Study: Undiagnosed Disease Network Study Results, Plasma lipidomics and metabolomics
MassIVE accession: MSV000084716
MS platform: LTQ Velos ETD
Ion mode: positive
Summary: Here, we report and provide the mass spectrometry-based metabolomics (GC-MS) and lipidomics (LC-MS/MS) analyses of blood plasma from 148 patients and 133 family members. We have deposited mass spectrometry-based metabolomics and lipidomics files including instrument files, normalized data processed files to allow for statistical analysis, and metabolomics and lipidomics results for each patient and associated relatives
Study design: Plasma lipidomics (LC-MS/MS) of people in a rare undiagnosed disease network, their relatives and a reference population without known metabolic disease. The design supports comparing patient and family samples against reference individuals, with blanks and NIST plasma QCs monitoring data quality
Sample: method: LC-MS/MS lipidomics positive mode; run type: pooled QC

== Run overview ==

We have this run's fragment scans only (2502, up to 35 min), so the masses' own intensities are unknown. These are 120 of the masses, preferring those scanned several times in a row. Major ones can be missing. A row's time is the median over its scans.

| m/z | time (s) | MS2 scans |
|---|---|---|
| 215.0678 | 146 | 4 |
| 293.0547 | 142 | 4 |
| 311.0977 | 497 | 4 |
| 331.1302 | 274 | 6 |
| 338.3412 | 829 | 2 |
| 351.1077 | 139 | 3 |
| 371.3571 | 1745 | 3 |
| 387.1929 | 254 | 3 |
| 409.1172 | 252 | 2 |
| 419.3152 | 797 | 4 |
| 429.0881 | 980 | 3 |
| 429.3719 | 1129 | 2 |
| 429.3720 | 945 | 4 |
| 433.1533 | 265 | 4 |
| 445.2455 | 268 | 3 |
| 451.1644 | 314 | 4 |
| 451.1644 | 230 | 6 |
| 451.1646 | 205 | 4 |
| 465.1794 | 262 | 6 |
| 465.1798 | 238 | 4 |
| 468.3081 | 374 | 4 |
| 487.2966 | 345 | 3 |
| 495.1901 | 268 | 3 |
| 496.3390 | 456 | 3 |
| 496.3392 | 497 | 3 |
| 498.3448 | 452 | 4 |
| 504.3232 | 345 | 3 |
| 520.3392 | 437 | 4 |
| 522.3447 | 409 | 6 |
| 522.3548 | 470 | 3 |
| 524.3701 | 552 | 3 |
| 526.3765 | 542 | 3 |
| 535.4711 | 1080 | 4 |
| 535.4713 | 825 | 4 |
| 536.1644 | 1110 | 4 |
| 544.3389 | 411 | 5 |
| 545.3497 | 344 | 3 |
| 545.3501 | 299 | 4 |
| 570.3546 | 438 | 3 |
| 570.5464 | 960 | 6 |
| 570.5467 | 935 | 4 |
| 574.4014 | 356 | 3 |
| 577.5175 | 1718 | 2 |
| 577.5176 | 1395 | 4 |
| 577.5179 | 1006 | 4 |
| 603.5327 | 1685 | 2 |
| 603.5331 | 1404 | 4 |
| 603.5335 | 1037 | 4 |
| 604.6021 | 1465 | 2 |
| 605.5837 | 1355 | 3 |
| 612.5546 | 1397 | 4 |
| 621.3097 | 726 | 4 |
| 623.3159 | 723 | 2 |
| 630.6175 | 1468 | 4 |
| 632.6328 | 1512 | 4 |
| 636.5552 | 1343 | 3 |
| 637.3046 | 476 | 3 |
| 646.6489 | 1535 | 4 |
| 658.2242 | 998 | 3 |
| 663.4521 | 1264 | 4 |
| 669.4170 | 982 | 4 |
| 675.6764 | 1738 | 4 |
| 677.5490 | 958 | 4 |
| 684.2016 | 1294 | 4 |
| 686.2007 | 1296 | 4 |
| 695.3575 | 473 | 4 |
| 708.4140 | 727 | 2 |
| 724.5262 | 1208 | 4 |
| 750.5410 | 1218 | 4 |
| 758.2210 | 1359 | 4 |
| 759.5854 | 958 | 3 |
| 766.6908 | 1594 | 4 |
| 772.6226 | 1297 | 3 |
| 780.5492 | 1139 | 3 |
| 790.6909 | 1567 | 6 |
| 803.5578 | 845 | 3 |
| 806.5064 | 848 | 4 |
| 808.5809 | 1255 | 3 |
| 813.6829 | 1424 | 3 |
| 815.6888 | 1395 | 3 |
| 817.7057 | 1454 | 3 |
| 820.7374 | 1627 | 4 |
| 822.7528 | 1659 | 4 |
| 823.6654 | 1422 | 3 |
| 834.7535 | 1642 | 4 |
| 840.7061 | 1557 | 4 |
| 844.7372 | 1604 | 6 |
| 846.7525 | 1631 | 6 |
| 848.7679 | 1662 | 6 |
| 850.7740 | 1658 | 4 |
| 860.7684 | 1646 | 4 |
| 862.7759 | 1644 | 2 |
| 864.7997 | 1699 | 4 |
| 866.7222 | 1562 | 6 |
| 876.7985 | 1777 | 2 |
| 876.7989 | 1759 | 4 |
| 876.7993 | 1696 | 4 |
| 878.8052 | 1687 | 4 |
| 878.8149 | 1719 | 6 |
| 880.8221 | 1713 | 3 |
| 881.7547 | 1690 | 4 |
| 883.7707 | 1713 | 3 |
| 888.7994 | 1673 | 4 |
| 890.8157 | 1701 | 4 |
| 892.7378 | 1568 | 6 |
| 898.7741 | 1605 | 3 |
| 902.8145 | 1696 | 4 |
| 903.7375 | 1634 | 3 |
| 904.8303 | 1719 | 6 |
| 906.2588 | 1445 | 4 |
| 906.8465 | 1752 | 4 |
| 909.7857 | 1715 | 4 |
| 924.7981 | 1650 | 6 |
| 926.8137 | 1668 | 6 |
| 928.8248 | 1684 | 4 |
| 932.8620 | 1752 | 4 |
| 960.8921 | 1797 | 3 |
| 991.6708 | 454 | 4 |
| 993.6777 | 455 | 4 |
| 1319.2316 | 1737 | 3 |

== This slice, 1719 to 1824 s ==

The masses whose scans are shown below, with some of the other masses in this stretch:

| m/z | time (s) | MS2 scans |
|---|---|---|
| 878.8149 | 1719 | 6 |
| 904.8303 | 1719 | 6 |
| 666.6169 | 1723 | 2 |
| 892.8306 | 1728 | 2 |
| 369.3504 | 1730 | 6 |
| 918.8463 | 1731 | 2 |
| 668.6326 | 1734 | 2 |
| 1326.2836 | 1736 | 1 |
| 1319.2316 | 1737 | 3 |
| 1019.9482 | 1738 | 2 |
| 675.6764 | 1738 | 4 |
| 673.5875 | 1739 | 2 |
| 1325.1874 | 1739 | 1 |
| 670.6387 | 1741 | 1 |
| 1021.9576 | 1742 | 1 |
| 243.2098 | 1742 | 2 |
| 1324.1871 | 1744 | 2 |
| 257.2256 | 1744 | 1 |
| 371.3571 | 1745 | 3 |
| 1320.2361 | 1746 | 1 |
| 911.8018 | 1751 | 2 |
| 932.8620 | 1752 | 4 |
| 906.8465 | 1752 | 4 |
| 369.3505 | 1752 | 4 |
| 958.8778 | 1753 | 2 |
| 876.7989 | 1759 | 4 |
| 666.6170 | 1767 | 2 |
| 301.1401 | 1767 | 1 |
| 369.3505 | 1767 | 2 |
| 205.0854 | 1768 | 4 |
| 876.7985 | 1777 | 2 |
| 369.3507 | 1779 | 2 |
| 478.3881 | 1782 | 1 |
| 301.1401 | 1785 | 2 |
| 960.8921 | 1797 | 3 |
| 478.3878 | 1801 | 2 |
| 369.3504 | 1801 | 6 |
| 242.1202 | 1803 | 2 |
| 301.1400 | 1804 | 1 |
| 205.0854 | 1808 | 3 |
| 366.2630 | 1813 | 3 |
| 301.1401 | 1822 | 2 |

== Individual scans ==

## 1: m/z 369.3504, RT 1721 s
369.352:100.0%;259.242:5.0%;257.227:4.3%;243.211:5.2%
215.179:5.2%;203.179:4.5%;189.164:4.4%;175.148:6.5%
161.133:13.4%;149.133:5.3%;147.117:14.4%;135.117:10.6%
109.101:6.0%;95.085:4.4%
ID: Assigned product ions: 161.133 C12H17+, 147.117 C11H15+, 135.117 C10H15+. The ion is C27H45+. Likely class: Steroids and steroid derivatives.

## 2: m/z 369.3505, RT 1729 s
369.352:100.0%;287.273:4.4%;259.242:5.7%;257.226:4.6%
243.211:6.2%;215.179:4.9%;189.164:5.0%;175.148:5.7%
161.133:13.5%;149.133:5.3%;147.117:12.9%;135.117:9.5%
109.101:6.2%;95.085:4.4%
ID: The ion is C27H45+. Likely class: Steroids and steroid derivatives.

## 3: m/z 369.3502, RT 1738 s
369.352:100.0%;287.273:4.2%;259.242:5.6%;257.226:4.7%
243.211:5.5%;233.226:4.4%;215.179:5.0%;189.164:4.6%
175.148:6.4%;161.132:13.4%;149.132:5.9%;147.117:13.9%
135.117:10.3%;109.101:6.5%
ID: Fragments: 161.132 C12H17+, 147.117 C11H15+, 135.117 C10H15+. The ion is C27H45+. Likely class: Steroids and steroid derivatives.

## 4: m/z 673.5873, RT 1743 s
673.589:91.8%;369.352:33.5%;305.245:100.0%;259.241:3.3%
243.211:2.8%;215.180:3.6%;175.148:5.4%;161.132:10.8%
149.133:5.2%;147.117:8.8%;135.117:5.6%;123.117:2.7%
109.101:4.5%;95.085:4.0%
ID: Ion C45H78NaO2+, likely [M+Na]+ of C45H78O2; structure open. Likely class: Steroids and steroid derivatives.

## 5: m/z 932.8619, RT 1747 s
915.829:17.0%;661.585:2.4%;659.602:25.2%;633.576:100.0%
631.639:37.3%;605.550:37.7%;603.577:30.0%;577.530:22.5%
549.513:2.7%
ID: Level 3: TG 56:2 | C59H110O6 | [M+NH4]+.

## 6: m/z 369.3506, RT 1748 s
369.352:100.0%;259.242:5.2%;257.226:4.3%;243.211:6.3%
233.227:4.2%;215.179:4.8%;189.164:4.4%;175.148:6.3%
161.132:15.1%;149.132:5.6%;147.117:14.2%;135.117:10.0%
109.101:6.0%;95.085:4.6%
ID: Assigned ions: 175.148 C13H19+, 161.132 C12H17+, 147.117 C11H15+, 135.117 C10H15+. The ion is C27H45+. Likely class: Steroids and steroid derivatives.

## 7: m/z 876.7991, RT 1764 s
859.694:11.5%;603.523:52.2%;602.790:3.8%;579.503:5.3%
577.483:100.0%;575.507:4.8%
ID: The ion is C55H106NO6+. Likely class: Glycerolipids. This scan alone may not settle the call.

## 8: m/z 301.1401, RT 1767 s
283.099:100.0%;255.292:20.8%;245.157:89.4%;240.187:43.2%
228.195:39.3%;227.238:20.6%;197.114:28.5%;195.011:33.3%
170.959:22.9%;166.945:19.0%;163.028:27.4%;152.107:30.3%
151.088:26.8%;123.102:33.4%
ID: Best ion formula, uncertain: C16H22NaO4+. This scan alone may not settle the call.

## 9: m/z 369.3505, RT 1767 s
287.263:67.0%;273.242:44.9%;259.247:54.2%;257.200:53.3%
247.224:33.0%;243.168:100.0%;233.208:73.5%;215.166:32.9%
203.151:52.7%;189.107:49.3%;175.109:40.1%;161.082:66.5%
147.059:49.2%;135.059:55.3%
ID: The ion is C27H45+. This scan alone may not settle the call. Some main peaks are unassigned, so the spectrum may be mixed.

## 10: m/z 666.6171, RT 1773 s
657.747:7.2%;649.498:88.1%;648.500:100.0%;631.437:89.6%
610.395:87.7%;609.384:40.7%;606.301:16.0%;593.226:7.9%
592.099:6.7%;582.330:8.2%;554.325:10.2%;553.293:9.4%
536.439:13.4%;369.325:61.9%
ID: Best ion formula, uncertain: C45H80NO2+. This scan alone may not settle the call. Some main peaks are unassigned, so the spectrum may be mixed.

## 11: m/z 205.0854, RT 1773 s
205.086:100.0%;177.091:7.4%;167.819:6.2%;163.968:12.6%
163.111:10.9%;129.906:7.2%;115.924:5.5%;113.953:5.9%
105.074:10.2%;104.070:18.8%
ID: Best ion formula, uncertain: C12H13O3+. This scan alone may not settle the call.

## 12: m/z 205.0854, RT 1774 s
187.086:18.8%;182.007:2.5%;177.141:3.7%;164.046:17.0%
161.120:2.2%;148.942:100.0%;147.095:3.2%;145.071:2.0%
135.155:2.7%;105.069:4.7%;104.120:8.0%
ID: Best ion formula, uncertain: C12H13O3+. This scan alone may not settle the call. Some main peaks are unassigned, so the spectrum may be mixed.

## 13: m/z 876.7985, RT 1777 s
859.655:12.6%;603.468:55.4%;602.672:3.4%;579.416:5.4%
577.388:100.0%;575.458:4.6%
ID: The ion is C55H106NO6+. This scan alone may not settle the call. Some main peaks are unassigned, so the spectrum may be mixed.

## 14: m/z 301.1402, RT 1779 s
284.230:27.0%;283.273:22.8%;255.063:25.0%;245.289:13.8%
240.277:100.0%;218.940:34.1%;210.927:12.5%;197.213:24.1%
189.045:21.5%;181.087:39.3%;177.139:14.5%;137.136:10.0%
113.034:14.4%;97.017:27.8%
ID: Best ion formula, uncertain: C16H22NaO4+. This scan alone may not settle the call.

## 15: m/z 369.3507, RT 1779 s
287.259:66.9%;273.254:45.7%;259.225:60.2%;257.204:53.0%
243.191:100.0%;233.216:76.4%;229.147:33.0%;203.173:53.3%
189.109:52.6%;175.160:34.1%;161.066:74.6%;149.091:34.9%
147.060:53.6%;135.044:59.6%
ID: The ion is C27H45+. This scan alone may not settle the call. Some main peaks are unassigned, so the spectrum may be mixed.

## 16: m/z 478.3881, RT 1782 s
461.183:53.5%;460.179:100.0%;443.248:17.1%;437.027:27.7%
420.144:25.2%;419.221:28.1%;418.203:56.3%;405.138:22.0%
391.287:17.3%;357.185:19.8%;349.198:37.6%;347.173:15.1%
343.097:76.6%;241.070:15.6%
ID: Best ion formula, uncertain: C29H52NO4+. Some main peaks are unassigned, so the spectrum may be mixed.

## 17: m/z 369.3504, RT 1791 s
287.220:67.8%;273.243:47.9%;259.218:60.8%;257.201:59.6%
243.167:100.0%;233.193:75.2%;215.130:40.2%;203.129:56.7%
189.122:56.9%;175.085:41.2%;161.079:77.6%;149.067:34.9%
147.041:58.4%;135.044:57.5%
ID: The ion is C27H45+. This scan alone may not settle the call. Some main peaks are unassigned, so the spectrum may be mixed.

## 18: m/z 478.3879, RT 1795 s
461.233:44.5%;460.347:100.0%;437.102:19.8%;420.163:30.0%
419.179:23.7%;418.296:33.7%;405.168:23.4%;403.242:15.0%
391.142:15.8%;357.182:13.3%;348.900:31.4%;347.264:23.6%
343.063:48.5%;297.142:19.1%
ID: Best ion formula, uncertain: C29H52NO4+. Some main peaks are unassigned, so the spectrum may be mixed.

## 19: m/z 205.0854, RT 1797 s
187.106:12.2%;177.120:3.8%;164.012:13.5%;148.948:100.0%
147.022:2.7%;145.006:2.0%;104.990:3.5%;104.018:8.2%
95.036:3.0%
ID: The ion is C12H13O3+. This scan alone may not settle the call. Some main peaks are unassigned, so the spectrum may be mixed.

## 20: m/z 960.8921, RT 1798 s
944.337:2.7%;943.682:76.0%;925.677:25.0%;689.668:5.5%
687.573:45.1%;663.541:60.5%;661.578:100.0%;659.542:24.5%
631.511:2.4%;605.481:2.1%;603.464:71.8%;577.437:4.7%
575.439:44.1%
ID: Ion C61H118NO6+, likely [M+NH4]+ of C61H114O6; structure open. Some main peaks are unassigned, so the spectrum may be mixed.

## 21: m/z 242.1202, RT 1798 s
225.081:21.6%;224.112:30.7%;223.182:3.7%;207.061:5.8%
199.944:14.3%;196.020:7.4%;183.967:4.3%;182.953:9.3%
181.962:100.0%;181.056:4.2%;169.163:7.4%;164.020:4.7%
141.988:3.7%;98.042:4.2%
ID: Best ion formula, uncertain: C12H20NO2S+. This scan alone may not settle the call. Some main peaks are unassigned, so the spectrum may be mixed.

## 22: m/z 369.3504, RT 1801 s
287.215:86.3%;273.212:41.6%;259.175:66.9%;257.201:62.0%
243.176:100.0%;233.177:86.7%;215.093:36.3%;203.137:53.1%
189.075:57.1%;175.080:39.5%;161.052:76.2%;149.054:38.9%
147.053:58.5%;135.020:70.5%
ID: The ion is C27H45+. This scan alone may not settle the call. Some main peaks are unassigned, so the spectrum may be mixed.

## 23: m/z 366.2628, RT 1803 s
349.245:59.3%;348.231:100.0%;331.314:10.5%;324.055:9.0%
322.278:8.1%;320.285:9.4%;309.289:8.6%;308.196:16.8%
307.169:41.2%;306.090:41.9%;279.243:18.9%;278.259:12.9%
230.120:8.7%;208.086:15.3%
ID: Best ion formula, uncertain: C21H36NO4+. Some main peaks are unassigned, so the spectrum may be mixed.

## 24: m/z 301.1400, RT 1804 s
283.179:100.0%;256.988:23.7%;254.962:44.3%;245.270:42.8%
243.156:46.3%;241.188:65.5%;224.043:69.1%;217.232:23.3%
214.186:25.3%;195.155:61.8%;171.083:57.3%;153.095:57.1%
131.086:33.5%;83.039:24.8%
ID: Best ion formula, uncertain: C16H22NaO4+. This scan alone may not settle the call. Some main peaks are unassigned, so the spectrum may be mixed.

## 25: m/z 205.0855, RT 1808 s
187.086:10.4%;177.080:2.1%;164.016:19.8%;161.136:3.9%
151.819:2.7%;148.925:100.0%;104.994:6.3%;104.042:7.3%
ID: Best ion formula, uncertain: C12H13O3+. This scan alone may not settle the call. Some main peaks are unassigned, so the spectrum may be mixed.

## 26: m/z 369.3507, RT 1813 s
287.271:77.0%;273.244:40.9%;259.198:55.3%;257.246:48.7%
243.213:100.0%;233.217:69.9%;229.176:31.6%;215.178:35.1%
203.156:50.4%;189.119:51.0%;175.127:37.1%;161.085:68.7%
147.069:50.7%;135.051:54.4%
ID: Best ion formula, uncertain: C27H45+. This scan alone may not settle the call. Some main peaks are unassigned, so the spectrum may be mixed.

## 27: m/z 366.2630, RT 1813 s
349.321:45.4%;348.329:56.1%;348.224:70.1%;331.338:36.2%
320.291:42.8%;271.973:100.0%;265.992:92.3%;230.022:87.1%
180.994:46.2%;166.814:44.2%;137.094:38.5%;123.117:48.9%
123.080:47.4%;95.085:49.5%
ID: Assigned ions: 123.117 C9H15+, 123.080 C8H11O+, 95.085 C7H11+. Best ion formula, uncertain: C21H36NO4+.

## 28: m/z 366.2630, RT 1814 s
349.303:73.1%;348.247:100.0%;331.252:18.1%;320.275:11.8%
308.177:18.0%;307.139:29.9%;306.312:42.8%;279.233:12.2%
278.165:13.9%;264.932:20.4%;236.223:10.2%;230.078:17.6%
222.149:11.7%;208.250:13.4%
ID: Best ion formula, uncertain: C21H36NO4+. Some main peaks are unassigned, so the spectrum may be mixed.

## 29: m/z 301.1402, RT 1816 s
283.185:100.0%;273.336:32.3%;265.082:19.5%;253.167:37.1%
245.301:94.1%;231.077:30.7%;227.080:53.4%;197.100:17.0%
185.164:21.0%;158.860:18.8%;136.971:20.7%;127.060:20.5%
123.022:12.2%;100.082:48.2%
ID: Best ion formula, uncertain: C16H22NaO4+. This scan alone may not settle the call. Some main peaks are unassigned, so the spectrum may be mixed.

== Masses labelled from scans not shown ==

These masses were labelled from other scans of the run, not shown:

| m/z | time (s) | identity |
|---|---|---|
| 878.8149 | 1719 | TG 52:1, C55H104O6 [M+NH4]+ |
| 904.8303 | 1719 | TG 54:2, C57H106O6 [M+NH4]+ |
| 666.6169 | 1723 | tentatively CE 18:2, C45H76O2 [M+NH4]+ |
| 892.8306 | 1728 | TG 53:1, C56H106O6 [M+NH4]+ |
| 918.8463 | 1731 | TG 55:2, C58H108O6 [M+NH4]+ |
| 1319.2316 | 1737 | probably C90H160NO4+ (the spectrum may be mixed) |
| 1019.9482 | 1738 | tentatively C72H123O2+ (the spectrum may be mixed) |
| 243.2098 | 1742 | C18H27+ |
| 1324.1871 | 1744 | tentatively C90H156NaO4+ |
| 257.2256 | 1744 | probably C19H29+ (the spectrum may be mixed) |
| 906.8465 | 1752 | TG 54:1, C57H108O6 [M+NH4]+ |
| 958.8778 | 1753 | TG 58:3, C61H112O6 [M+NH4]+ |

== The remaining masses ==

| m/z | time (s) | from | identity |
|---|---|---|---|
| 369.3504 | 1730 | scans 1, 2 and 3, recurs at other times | C27H45+ (perhaps background, or a peak's tail) |
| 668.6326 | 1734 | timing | probably [M+NH4]+ of the molecule that gives 673.5875 (C45H78O2) |
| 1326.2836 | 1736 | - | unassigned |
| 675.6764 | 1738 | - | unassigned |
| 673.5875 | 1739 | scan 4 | probably C45H78O2 [M+Na]+ |
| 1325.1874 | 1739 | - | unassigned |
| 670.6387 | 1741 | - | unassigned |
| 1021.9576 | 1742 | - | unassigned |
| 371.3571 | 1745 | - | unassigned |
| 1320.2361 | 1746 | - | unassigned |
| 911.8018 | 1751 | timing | probably [M+Na]+ of the molecule that gives 906.8465 (TG 54:1) |
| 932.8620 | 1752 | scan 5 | TG 56:2, C59H110O6 [M+NH4]+ |
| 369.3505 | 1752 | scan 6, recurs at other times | C27H45+ (perhaps background, or a peak's tail) |
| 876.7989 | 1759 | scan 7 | probably C55H106NO6+ |
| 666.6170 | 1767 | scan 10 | tentatively C45H80NO2+ (the spectrum may be mixed) |
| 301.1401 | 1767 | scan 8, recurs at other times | tentatively C16H22NaO4+ (perhaps background, or a peak's tail) |
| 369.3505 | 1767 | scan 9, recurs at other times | probably C27H45+ (the spectrum may be mixed) (perhaps background, or a peak's tail) |
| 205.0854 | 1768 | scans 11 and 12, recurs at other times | tentatively C12H13O3+ (perhaps background, or a peak's tail) |
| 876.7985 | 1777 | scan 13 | probably C55H106NO6+ (the spectrum may be mixed) |
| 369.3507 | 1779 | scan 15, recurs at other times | probably C27H45+ (the spectrum may be mixed) (perhaps background, or a peak's tail) |
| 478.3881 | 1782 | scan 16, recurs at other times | tentatively C29H52NO4+ (the spectrum may be mixed) (perhaps background, or a peak's tail) |
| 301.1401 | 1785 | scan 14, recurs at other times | tentatively C16H22NaO4+ (perhaps background, or a peak's tail) |
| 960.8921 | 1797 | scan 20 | probably C61H114O6 [M+NH4]+ (the spectrum may be mixed) |
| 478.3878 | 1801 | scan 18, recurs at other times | tentatively C29H52NO4+ (the spectrum may be mixed) (perhaps background, or a peak's tail) |
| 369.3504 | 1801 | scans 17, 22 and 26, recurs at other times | probably C27H45+ (the spectrum may be mixed) (perhaps background, or a peak's tail) |
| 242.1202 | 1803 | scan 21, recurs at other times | tentatively C12H20NO2S+ (the spectrum may be mixed) (perhaps background, or a peak's tail) |
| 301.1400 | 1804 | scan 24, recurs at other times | tentatively C16H22NaO4+ (the spectrum may be mixed) (perhaps background, or a peak's tail) |
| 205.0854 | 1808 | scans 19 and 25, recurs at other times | probably C12H13O3+ (the spectrum may be mixed) (perhaps background, or a peak's tail) |
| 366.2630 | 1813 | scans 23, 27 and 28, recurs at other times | tentatively C21H36NO4+ (the spectrum may be mixed) (perhaps background, or a peak's tail) |
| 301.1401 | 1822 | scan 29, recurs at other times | tentatively C16H22NaO4+ (the spectrum may be mixed) (perhaps background, or a peak's tail) |

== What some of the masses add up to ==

- At 1739 s, 2 masses probably come from one molecule, C45H78O2: 673.5875 [M+Na]+ and 668.6326 [M+NH4]+.
- At 1752 s, 2 masses probably come from one molecule, TG 54:1 (C57H108O6): 906.8465 [M+NH4]+ and 911.8018 [M+Na]+.